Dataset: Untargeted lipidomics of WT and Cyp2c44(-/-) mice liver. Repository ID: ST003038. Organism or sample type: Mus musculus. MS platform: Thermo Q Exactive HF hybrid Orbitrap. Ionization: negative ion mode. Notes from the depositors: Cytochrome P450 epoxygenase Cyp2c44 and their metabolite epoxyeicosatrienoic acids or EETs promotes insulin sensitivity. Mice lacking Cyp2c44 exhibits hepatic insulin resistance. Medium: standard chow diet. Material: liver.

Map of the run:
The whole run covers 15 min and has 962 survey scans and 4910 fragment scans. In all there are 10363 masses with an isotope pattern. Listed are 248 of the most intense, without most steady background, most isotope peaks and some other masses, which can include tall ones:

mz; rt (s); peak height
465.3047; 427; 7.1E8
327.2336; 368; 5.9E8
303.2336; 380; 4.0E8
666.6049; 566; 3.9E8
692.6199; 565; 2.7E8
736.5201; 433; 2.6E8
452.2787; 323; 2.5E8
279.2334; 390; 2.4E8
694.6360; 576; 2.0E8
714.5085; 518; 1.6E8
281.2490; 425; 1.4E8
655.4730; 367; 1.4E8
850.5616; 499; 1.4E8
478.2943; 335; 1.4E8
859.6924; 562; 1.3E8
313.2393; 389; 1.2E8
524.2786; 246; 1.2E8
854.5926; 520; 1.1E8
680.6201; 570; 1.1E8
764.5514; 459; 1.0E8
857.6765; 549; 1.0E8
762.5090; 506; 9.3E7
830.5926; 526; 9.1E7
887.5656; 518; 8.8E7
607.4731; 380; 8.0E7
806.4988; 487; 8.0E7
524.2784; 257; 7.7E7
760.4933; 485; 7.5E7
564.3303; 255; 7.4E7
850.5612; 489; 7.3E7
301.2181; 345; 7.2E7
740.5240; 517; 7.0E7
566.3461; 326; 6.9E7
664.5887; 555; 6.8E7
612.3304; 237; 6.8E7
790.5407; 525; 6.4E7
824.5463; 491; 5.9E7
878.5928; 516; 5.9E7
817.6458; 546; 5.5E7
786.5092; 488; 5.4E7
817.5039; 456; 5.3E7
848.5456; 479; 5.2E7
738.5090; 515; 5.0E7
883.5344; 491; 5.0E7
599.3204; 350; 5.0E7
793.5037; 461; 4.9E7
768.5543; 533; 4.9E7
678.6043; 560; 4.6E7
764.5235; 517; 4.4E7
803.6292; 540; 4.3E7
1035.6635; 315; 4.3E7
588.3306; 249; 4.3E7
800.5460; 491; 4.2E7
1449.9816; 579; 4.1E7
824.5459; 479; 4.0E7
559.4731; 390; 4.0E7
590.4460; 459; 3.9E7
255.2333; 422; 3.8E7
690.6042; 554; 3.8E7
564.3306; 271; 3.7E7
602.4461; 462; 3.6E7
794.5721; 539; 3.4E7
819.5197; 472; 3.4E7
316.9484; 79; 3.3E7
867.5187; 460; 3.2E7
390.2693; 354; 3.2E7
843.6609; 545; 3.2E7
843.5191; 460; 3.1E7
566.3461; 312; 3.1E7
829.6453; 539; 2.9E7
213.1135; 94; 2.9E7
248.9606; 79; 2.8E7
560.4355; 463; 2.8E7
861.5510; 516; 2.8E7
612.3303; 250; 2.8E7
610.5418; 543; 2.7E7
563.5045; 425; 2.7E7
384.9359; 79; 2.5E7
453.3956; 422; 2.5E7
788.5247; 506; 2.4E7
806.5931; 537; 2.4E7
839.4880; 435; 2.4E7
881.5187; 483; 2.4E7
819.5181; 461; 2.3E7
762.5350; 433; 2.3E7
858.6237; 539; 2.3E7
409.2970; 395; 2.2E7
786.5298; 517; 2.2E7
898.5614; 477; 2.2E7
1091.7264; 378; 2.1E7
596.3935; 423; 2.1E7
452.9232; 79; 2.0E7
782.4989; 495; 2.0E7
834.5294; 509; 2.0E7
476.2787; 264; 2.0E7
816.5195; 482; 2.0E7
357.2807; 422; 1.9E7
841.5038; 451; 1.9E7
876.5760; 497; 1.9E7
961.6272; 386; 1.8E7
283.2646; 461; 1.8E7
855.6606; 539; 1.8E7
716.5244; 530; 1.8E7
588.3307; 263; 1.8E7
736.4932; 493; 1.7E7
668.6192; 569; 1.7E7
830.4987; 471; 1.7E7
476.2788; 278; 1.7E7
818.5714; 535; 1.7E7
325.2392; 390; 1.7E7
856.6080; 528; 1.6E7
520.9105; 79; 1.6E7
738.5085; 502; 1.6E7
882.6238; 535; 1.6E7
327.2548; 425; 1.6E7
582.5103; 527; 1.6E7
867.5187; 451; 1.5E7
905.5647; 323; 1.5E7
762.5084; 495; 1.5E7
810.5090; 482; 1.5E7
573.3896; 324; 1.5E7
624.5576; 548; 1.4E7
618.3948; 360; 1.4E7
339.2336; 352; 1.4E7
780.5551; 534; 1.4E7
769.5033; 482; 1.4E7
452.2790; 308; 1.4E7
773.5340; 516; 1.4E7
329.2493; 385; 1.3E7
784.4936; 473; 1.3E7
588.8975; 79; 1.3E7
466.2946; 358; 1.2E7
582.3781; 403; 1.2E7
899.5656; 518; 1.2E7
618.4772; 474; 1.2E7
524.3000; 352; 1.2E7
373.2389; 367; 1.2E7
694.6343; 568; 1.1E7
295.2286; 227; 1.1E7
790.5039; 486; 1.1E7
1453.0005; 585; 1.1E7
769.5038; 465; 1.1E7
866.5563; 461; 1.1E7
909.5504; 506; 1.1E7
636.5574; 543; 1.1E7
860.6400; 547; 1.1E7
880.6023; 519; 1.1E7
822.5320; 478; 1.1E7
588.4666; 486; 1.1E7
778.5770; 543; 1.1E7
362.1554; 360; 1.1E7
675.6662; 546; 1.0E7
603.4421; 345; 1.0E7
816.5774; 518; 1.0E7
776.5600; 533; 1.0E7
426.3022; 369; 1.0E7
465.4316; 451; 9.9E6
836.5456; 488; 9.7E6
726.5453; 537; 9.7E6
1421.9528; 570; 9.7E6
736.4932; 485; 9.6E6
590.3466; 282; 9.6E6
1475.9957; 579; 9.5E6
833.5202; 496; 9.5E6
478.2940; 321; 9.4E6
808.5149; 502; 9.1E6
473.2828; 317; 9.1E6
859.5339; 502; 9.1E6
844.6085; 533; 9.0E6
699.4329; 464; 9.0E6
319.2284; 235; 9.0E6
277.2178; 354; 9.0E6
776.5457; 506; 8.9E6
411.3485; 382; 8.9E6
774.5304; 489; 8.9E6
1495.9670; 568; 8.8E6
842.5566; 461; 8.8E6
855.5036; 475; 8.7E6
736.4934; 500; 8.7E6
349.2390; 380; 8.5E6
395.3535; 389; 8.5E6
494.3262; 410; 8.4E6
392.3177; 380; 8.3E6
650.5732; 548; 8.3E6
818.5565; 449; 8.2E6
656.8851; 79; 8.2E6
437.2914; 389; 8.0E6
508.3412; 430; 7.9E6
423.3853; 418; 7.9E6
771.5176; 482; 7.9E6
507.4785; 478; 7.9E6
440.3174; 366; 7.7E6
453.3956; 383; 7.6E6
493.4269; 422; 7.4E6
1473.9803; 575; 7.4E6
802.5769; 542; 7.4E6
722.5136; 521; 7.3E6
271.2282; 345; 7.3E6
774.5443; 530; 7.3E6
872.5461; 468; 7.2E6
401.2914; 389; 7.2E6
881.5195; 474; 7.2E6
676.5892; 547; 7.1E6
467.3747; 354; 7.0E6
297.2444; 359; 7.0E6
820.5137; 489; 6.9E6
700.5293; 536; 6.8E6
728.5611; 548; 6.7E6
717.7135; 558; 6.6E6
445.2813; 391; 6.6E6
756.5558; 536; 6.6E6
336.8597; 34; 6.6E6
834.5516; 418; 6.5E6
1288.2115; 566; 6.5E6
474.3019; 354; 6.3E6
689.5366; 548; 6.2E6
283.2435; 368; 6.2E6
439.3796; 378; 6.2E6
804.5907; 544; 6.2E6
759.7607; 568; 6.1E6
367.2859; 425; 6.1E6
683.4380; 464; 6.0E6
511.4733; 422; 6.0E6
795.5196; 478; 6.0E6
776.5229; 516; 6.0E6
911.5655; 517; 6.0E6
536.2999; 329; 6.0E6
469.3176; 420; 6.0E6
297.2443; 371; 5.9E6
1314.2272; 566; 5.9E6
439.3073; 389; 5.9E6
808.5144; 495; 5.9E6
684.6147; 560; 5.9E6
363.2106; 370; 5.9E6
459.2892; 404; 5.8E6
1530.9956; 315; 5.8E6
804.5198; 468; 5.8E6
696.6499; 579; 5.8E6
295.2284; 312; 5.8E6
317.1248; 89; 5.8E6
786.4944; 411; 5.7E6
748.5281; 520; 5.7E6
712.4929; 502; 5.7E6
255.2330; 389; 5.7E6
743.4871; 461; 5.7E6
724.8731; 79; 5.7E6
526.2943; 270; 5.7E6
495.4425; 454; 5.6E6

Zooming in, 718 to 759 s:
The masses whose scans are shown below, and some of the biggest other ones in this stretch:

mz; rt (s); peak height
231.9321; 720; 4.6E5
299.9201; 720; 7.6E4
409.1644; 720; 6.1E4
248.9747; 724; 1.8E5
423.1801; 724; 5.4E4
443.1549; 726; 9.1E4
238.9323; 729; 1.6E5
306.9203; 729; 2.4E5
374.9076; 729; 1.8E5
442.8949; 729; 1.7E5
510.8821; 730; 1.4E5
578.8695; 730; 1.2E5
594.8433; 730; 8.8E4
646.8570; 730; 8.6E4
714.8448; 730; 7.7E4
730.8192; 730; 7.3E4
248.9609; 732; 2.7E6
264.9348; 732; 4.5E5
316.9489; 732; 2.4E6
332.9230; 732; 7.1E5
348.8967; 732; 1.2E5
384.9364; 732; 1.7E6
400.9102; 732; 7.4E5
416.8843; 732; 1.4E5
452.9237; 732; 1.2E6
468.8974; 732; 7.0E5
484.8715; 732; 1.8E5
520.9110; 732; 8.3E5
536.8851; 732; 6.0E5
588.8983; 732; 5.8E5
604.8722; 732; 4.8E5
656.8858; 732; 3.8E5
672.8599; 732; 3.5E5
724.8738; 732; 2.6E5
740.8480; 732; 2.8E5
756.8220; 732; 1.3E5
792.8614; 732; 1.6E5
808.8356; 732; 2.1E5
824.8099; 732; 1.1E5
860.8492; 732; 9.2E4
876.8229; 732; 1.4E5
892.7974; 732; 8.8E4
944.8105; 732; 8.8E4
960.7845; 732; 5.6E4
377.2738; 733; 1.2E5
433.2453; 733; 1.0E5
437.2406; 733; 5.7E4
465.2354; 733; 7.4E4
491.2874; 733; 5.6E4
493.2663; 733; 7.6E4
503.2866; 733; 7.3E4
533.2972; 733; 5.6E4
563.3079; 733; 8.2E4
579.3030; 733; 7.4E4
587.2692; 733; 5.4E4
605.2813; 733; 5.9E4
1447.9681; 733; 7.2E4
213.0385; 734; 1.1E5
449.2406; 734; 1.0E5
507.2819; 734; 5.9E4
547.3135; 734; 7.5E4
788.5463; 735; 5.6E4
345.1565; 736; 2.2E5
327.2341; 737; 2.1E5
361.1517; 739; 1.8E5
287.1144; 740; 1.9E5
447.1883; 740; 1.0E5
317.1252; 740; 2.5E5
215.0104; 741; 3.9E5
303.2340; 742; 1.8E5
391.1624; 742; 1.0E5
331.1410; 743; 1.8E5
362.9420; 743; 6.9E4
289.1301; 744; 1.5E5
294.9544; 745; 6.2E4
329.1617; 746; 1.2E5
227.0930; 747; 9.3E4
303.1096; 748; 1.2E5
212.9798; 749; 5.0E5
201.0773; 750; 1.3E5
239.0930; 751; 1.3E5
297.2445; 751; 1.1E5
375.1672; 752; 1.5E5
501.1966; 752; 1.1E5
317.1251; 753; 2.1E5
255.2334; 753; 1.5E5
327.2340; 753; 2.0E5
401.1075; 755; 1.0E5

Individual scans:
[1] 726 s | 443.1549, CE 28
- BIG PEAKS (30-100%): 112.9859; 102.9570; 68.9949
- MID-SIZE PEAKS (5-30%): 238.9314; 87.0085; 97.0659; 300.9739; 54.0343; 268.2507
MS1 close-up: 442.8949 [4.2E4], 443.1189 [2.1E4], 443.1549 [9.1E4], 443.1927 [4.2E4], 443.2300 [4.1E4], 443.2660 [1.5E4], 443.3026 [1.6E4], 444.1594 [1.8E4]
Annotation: Tentative composition C18H26F3O9-. Another ion of the same compound would help confirm this. The spectrum may be mixed.
Peak formulas, by exact mass: 112.9859 C2F3O2-; 97.0659 C6H9O-; 87.0085 C3H3O3-; 68.9949 CF3-

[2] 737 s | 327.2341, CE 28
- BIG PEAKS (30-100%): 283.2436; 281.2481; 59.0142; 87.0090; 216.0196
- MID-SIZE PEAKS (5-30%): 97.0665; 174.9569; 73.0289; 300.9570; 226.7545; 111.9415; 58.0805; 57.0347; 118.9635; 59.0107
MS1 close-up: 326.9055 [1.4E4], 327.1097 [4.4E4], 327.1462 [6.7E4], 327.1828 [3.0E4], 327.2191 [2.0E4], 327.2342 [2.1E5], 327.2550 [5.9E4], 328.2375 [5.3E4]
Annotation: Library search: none. Formula: undetermined. Precursor loses CO2 to 283.2436. Small ions: 97.0665 C6H9O-, 87.0090 C3H3O3-, 59.0142 C2H3O2-, 57.0347 C3H5O-. The spectrum may be mixed.

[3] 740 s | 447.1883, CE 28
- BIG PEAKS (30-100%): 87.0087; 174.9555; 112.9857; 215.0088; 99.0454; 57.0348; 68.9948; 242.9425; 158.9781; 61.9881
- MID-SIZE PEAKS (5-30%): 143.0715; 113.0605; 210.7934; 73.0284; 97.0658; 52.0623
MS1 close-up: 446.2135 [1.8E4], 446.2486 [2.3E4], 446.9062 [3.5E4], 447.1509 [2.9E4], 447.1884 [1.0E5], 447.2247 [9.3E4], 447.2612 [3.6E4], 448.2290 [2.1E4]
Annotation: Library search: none. Formula: undetermined. Small ions: 143.0715 C7H11O3-, 99.0454 C5H7O2-, 97.0658 C6H9O-, 87.0087 C3H3O3-, 57.0348 C3H5O-. The spectrum may be mixed.

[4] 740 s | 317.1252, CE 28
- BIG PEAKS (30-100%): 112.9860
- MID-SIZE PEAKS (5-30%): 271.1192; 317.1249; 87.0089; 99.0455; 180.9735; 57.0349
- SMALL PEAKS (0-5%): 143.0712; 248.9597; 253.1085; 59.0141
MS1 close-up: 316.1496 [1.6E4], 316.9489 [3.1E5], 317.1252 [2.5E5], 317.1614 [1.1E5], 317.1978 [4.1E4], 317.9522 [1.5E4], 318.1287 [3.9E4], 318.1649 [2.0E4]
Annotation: The ion is C14H21O8-. Another ion of the same compound would help confirm this. Some main peaks are unassigned, so the spectrum may be mixed. The spectrum may be mixed.

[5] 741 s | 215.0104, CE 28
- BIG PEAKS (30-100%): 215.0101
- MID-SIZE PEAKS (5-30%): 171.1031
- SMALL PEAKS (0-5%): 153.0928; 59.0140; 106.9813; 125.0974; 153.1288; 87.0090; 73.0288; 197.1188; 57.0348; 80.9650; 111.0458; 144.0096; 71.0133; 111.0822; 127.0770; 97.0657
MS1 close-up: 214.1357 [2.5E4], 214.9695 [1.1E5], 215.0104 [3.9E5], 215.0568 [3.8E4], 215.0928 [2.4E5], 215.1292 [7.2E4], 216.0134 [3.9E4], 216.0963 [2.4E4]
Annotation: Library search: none. Formula: undetermined. Small ions: 111.0458 C6H7O2-, 87.0090 C3H3O3-, 59.0140 C2H3O2-, 57.0348 C3H5O-. The spectrum may be mixed.

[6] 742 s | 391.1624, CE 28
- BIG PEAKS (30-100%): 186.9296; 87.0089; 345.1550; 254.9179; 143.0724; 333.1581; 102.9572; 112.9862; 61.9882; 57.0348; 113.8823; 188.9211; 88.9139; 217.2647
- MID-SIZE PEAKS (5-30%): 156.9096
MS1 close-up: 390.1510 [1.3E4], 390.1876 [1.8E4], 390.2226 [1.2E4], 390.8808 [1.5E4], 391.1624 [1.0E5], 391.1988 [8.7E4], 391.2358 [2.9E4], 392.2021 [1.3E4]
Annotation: Tentative composition C17H27O10-. Another ion of the same compound would help confirm this. Some main peaks are unassigned, so the spectrum may be mixed. The spectrum may be mixed.

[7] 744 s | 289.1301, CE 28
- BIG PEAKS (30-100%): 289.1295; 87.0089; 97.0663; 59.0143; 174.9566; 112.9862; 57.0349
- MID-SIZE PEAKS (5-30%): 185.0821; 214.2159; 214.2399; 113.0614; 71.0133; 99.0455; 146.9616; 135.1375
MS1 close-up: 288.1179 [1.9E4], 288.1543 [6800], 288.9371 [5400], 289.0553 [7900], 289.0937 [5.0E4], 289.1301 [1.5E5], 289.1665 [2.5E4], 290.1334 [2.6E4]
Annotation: Probably not a sample metabolite as such: magnesium adduct ion, MgC12H24NO3Cl-.

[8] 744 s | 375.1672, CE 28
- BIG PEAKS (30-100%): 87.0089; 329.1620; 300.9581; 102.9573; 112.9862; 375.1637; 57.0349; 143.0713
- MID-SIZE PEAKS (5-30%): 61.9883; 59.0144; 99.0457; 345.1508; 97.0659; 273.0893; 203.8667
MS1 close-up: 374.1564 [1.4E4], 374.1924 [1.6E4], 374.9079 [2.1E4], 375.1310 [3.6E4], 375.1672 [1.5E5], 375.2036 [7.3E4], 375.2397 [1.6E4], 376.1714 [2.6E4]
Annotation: Tentative composition C17H27O9-. A better scan would help confirm this. The spectrum may be mixed.
Peak formulas, by exact mass: 375.1637 C17H27O9- (precursor); 329.1620 C16H25O7- loss of CH2O2; 143.0713 C7H11O3-; 99.0457 C5H7O2-; 97.0659 C6H9O-; 87.0089 C3H3O3-; 59.0144 C2H3O2-; 57.0349 C3H5O-

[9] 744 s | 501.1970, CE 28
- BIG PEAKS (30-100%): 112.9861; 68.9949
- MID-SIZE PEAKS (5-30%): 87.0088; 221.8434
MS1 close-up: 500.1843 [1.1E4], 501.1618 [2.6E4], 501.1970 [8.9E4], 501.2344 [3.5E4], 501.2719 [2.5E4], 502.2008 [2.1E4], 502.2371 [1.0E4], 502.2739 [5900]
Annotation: Tentative composition C21H32F3O10-. Another ion of the same compound would help confirm this. The spectrum may be mixed.
Peak formulas, by exact mass: 112.9861 C2F3O2-; 87.0088 C3H3O3-; 68.9949 CF3-

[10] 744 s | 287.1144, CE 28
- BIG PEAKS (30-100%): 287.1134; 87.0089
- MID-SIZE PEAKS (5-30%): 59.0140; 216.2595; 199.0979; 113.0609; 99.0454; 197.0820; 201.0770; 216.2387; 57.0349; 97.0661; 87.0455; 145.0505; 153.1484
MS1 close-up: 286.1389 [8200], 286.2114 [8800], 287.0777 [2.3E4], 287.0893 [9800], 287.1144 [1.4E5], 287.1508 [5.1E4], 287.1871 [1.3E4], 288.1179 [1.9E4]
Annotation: Tentative composition C13H19O7-. A better scan would help confirm this.
Peak formulas, by exact mass: 287.1134 C13H19O7- (precursor); 201.0770 C9H13O5- loss of C4H6O2; 199.0979 C10H15O4- loss of C3H4O3; 197.0820 C10H13O4- loss of C3H6O3; 145.0505 C6H9O4-; 113.0609 C6H9O2-; 99.0454 C5H7O2-; 97.0661 C6H9O-; 87.0455 C4H7O2-; 87.0089 C3H3O3-; 59.0140 C2H3O2-; 57.0349 C3H5O-

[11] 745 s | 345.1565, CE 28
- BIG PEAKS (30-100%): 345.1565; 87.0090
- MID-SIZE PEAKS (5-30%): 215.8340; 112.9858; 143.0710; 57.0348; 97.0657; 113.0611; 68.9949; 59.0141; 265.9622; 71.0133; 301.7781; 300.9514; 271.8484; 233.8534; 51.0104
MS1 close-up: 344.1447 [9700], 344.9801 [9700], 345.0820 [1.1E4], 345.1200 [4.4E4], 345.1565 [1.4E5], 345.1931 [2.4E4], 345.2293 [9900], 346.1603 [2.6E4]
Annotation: Tentative composition C16H25O8-. A better scan would help confirm this.
Peak formulas, by exact mass: 345.1565 C16H25O8- (precursor); 143.0710 C7H11O3-; 113.0611 C6H9O2-; 97.0657 C6H9O-; 87.0090 C3H3O3-; 71.0133 C3H3O2-; 59.0141 C2H3O2-; 57.0348 C3H5O-

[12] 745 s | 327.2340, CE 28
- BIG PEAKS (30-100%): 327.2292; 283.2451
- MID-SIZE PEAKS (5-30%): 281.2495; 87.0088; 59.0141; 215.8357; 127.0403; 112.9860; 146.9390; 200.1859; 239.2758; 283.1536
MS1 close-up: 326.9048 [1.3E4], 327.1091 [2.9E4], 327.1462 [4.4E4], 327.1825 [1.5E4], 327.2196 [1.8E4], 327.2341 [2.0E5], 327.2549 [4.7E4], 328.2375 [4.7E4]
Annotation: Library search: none. Formula: undetermined. Precursor loses CO2 to 283.2451. Small ions: 127.0403 C6H7O3-, 87.0088 C3H3O3-, 59.0141 C2H3O2-.

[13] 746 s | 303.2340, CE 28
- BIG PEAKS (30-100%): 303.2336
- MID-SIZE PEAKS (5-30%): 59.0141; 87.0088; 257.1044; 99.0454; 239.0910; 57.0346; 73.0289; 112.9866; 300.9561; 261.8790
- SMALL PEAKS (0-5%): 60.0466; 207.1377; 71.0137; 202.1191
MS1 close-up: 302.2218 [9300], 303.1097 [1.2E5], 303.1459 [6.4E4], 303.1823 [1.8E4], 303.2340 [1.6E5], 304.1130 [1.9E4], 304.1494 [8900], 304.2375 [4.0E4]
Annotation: The ion is C20H31O2-. A better scan would help confirm this. The spectrum may be mixed.

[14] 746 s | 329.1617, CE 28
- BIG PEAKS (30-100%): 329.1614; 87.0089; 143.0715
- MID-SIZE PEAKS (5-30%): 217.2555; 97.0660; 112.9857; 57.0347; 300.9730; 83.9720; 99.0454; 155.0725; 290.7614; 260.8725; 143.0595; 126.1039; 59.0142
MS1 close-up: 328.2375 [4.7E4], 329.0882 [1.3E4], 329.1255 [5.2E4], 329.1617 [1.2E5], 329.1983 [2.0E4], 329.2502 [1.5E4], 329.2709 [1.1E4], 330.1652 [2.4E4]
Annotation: Tentative composition C16H25O7-. A better scan would help confirm this. The spectrum may be mixed.
Peak formulas, by exact mass: 329.1614 C16H25O7- (precursor); 155.0725 C8H11O3-; 143.0715 C7H11O3-; 99.0454 C5H7O2-; 97.0660 C6H9O-; 87.0089 C3H3O3-; 59.0142 C2H3O2-; 57.0347 C3H5O-

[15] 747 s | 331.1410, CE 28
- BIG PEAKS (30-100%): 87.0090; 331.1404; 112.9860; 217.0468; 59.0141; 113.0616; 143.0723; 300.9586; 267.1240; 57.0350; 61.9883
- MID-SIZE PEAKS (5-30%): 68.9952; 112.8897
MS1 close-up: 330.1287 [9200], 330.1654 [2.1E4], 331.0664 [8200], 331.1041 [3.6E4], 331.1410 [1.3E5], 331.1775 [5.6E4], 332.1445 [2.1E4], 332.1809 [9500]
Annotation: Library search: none. Formula: undetermined. Precursor loses CH2O2 + H2O to 267.1240. Small ions: 143.0723 C7H11O3-, 113.0616 C6H9O2-, 87.0090 C3H3O3-, 59.0141 C2H3O2-, 57.0350 C3H5O-.

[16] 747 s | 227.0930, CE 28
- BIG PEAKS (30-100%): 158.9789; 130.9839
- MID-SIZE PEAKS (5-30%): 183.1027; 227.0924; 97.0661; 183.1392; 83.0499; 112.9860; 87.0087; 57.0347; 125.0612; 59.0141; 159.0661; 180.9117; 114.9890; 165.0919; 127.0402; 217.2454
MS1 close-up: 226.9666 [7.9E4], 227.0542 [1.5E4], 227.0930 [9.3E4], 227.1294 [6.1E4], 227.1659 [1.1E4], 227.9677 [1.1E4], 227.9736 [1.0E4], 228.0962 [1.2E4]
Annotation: Tentative composition C11H15O5-. Some main peaks are unassigned, so the spectrum may be mixed. The spectrum may be mixed.

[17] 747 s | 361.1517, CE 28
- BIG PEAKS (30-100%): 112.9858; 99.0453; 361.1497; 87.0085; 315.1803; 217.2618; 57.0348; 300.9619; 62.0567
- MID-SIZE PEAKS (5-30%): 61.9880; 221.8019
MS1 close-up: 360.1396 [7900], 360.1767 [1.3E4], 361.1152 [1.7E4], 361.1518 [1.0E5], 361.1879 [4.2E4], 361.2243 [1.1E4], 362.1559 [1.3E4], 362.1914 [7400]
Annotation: Tentative composition C16H25O9-. Another ion of the same compound would help confirm this. Some main peaks are unassigned, so the spectrum may be mixed.

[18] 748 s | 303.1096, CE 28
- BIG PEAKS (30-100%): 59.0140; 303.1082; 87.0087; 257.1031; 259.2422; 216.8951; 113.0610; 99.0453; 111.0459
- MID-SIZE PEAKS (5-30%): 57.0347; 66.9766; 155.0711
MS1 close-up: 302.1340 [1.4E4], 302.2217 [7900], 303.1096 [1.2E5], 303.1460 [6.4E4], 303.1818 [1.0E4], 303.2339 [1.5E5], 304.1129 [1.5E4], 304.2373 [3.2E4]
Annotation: Tentative composition C13H19O8-. Another ion of the same compound would help confirm this. The spectrum may be mixed.
Peak formulas, by exact mass: 303.1082 C13H19O8- (precursor); 257.1031 C12H17O6- loss of CH2O2; 155.0711 C8H11O3-; 113.0610 C6H9O2-; 111.0459 C6H7O2-; 99.0453 C5H7O2-; 87.0087 C3H3O3-; 59.0140 C2H3O2-; 57.0347 C3H5O-

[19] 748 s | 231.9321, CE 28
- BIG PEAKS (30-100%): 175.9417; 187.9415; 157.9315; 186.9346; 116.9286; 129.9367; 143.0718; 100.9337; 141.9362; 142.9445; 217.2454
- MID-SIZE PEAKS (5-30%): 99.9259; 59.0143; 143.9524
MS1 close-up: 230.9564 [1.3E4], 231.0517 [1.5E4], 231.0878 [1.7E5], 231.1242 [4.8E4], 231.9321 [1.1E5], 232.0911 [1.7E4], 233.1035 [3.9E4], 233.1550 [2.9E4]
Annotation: Reads as inorganic or metal-containing ion.

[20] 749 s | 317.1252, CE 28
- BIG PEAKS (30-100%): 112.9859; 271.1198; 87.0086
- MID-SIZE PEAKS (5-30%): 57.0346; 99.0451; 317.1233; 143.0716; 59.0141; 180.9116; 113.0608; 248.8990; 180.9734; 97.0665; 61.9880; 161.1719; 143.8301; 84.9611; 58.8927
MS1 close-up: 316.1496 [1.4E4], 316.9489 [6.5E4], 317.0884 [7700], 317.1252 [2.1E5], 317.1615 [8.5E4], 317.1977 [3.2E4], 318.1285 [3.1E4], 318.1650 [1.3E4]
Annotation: The ion is C14H21O8-. Another ion of the same compound would help confirm this. The spectrum may be mixed.
Peak formulas, by exact mass: 317.1233 C14H21O8- (precursor); 271.1198 C13H19O6- loss of CH2O2; 143.0716 C7H11O3-; 113.0608 C6H9O2-; 99.0451 C5H7O2-; 97.0665 C6H9O-; 87.0086 C3H3O3-; 59.0141 C2H3O2-; 57.0346 C3H5O-

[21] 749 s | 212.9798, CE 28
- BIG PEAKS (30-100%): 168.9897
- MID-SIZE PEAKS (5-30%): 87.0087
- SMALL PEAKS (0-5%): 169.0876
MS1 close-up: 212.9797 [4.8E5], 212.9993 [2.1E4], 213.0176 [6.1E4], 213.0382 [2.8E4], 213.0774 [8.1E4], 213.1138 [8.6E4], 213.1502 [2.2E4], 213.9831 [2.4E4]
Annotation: [M-H]- of C4HF7O2; best candidate, uncertain: PFBA, O=C(O)C(F)(F)C(F)(F)C(F)(F)F. Likely class: Alkyl halides.
Possible structures for C4HF7O2 [M-H]- (probability): PFBA, O=C(O)C(F)(F)C(F)(F)C(F)(F)F (0.57); something else (0.43)
Peak formulas, by exact mass: 168.9897 C3F7- loss of CO2

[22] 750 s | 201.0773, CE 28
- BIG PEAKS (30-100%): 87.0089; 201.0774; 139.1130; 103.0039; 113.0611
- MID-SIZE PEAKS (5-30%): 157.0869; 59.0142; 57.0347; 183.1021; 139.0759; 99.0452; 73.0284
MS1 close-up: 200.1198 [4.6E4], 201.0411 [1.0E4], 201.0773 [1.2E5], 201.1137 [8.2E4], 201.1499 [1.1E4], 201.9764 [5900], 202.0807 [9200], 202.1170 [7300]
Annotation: Tentative composition C9H13O5-. A better scan would help confirm this.
Peak formulas, by exact mass: 201.0774 C9H13O5- (precursor); 157.0869 C8H13O3- loss of CO2; 139.0759 C8H11O2- loss of CH2O3; 113.0611 C6H9O2- loss of C3H4O3; 103.0039 C3H3O4- loss of C6H10O; 99.0452 C5H7O2-; 87.0089 C3H3O3-; 59.0142 C2H3O2-; 57.0347 C3H5O-

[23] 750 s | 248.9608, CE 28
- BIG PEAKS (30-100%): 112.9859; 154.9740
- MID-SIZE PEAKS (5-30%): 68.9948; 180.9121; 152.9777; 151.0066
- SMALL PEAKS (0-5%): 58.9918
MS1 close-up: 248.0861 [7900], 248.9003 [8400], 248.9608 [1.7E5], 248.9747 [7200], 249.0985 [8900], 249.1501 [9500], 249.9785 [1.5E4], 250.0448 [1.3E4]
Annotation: Reads as inorganic or metal-containing ion.

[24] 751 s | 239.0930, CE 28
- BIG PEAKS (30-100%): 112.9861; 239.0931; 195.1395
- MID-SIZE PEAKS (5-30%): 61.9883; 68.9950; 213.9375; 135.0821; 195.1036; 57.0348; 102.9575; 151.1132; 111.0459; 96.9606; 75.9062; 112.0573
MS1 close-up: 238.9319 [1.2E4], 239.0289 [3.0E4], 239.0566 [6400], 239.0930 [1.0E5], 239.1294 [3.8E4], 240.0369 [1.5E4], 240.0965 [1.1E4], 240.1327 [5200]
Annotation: The ion is C12H15O5-. A better scan would help confirm this. Some main peaks are unassigned, so the spectrum may be mixed.

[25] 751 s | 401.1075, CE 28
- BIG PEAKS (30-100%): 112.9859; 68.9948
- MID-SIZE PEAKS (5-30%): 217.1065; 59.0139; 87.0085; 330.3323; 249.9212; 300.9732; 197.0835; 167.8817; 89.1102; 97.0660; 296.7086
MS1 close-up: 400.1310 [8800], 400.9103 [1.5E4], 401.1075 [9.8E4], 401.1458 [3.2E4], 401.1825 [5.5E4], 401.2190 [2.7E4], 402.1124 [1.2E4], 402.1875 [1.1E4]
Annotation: Tentative composition C15H20F3O9-. Another ion of the same compound would help confirm this. The spectrum may be mixed.
Peak formulas, by exact mass: 217.1065 C8H16F3O3-; 197.0835 C7H14FO5-; 112.9859 C2F3O2-; 97.0660 C6H9O-; 87.0085 C3H3O3-; 59.0139 C2H3O2-

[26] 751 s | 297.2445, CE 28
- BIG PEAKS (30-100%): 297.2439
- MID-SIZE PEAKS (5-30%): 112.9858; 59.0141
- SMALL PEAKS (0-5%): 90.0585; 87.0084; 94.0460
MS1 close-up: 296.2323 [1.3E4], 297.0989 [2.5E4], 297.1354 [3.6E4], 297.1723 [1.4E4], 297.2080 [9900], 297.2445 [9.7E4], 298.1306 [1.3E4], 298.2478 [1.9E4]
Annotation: Tentative composition C18H33O3-. The spectrum may be mixed.

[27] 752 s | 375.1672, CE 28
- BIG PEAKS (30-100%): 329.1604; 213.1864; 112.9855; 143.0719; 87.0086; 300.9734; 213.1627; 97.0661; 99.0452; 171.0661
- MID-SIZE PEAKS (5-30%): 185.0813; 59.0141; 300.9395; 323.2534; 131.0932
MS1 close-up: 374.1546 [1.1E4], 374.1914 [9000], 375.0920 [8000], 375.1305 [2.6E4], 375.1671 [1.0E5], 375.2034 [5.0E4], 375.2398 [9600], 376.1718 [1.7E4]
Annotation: Tentative composition C17H27O9-. A better scan would help confirm this. The spectrum may be mixed.
Peak formulas, by exact mass: 329.1604 C16H25O7- loss of CH2O2; 213.1864 C13H25O2-; 185.0813 C9H13O4-; 171.0661 C8H11O4-; 143.0719 C7H11O3-; 99.0452 C5H7O2-; 97.0661 C6H9O-; 87.0086 C3H3O3-; 59.0141 C2H3O2-

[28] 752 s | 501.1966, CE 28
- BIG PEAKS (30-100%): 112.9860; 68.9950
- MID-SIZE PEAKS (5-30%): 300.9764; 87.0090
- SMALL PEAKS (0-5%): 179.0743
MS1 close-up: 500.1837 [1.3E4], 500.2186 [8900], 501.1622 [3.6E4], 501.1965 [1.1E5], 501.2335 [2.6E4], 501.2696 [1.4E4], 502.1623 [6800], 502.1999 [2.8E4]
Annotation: Tentative composition C21H32F3O10-. Another ion of the same compound would help confirm this.
Peak formulas, by exact mass: 112.9860 C2F3O2-; 87.0090 C3H3O3-; 68.9950 CF3-

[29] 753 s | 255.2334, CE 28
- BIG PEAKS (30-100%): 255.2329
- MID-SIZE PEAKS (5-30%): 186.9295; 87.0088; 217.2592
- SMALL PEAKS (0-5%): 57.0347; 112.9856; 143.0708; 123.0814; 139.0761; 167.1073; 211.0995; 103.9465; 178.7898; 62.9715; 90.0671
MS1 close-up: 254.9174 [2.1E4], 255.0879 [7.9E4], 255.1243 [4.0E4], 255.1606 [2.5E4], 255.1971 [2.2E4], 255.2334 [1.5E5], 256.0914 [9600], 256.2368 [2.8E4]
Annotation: Tentative composition C16H31O2-. Possibly formed in the source. The spectrum may be mixed.

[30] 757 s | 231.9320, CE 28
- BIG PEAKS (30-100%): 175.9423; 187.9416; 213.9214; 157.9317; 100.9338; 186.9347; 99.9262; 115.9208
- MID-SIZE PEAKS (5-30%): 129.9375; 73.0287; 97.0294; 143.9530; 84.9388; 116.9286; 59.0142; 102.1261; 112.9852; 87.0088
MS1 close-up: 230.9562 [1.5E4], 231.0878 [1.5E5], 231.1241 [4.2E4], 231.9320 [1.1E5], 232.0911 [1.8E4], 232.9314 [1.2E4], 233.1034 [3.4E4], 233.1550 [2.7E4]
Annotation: Reads as inorganic or metal-containing ion.

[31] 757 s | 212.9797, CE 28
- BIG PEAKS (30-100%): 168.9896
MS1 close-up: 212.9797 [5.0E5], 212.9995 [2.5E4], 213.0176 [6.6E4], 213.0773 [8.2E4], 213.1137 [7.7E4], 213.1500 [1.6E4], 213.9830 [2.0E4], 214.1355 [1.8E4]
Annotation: [M-H]- of C4HF7O2; best candidate, uncertain: PFBA, O=C(O)C(F)(F)C(F)(F)C(F)(F)F. Likely class: Alkyl halides.
Possible structures for C4HF7O2 [M-H]- (probability): PFBA, O=C(O)C(F)(F)C(F)(F)C(F)(F)F (0.58); something else (0.42)
Peak formulas, by exact mass: 168.9896 C3F7- loss of CO2

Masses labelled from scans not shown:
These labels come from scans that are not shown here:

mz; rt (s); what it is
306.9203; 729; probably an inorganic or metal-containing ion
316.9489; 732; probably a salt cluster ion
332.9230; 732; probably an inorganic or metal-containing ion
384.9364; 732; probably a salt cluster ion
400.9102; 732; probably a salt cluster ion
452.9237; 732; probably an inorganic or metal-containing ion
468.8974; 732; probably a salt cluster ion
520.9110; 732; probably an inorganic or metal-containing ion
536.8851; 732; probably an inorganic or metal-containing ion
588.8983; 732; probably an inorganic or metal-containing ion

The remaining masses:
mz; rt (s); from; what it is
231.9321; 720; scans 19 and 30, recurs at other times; probably an inorganic or metal-containing ion (perhaps background, or a peak's tail)
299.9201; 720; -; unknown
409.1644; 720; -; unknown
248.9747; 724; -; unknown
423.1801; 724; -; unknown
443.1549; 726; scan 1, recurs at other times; tentatively C18H26F3O9- (the spectrum may be mixed) (perhaps background, or a peak's tail)
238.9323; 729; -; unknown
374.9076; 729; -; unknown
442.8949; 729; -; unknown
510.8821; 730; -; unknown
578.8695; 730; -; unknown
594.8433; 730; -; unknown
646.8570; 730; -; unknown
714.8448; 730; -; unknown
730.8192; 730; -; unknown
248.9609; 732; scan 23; probably an inorganic or metal-containing ion
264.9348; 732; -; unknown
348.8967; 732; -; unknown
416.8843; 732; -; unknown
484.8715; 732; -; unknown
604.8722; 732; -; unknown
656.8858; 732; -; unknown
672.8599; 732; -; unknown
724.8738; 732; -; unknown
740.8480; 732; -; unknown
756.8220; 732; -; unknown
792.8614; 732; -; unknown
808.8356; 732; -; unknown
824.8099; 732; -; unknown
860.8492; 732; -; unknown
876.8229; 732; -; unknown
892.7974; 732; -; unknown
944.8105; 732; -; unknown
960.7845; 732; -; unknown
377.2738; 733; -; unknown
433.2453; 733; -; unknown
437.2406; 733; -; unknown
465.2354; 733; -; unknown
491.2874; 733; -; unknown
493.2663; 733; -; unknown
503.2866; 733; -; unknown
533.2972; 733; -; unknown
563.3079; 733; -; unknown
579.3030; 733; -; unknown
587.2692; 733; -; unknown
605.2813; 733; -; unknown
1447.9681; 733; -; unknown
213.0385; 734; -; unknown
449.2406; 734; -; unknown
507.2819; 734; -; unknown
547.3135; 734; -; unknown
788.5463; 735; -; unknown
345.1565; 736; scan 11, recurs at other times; tentatively C16H25O8- (perhaps background, or a peak's tail)
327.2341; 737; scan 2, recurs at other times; unknown (perhaps background, or a peak's tail)
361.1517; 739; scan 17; tentatively C16H25O9- (the spectrum may be mixed)
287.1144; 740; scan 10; tentatively C13H19O7-
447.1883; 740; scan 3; unknown
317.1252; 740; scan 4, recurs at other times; probably C14H21O8- (the spectrum may be mixed) (perhaps background, or a peak's tail)
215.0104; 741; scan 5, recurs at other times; unknown (perhaps background, or a peak's tail)
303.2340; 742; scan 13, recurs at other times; probably C20H31O2- (the spectrum may be mixed) (perhaps background, or a peak's tail)
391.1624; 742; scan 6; tentatively C17H27O10- (the spectrum may be mixed)
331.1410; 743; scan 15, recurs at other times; unknown (perhaps background, or a peak's tail)
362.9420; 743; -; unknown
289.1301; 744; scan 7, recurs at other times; probably a magnesium adduct ion (perhaps background, or a peak's tail)
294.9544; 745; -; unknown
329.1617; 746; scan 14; tentatively C16H25O7- (the spectrum may be mixed)
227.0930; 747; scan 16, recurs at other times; tentatively C11H15O5- (the spectrum may be mixed) (perhaps background, or a peak's tail)
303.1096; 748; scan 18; tentatively C13H19O8- (the spectrum may be mixed)
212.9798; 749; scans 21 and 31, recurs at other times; tentatively PFBA, C4HF7O2 [M-H]-, usually a lab contaminant (perhaps background, or a peak's tail)
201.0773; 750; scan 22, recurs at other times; tentatively C9H13O5- (perhaps background, or a peak's tail)
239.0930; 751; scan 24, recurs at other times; probably C12H15O5- (the spectrum may be mixed) (perhaps background, or a peak's tail)
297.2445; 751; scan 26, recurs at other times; tentatively C18H33O3- (the spectrum may be mixed) (perhaps background, or a peak's tail)
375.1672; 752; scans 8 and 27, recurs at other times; tentatively C17H27O9- (the spectrum may be mixed) (perhaps background, or a peak's tail)
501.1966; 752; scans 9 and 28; tentatively C21H32F3O10- (the spectrum may be mixed)
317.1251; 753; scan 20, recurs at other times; probably C14H21O8- (the spectrum may be mixed) (perhaps background, or a peak's tail)
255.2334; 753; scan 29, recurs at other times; tentatively C16H31O2- (the spectrum may be mixed) (perhaps background, or a peak's tail)
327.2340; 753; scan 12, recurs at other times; unknown (perhaps background, or a peak's tail)
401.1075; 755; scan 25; tentatively C15H20F3O9- (the spectrum may be mixed)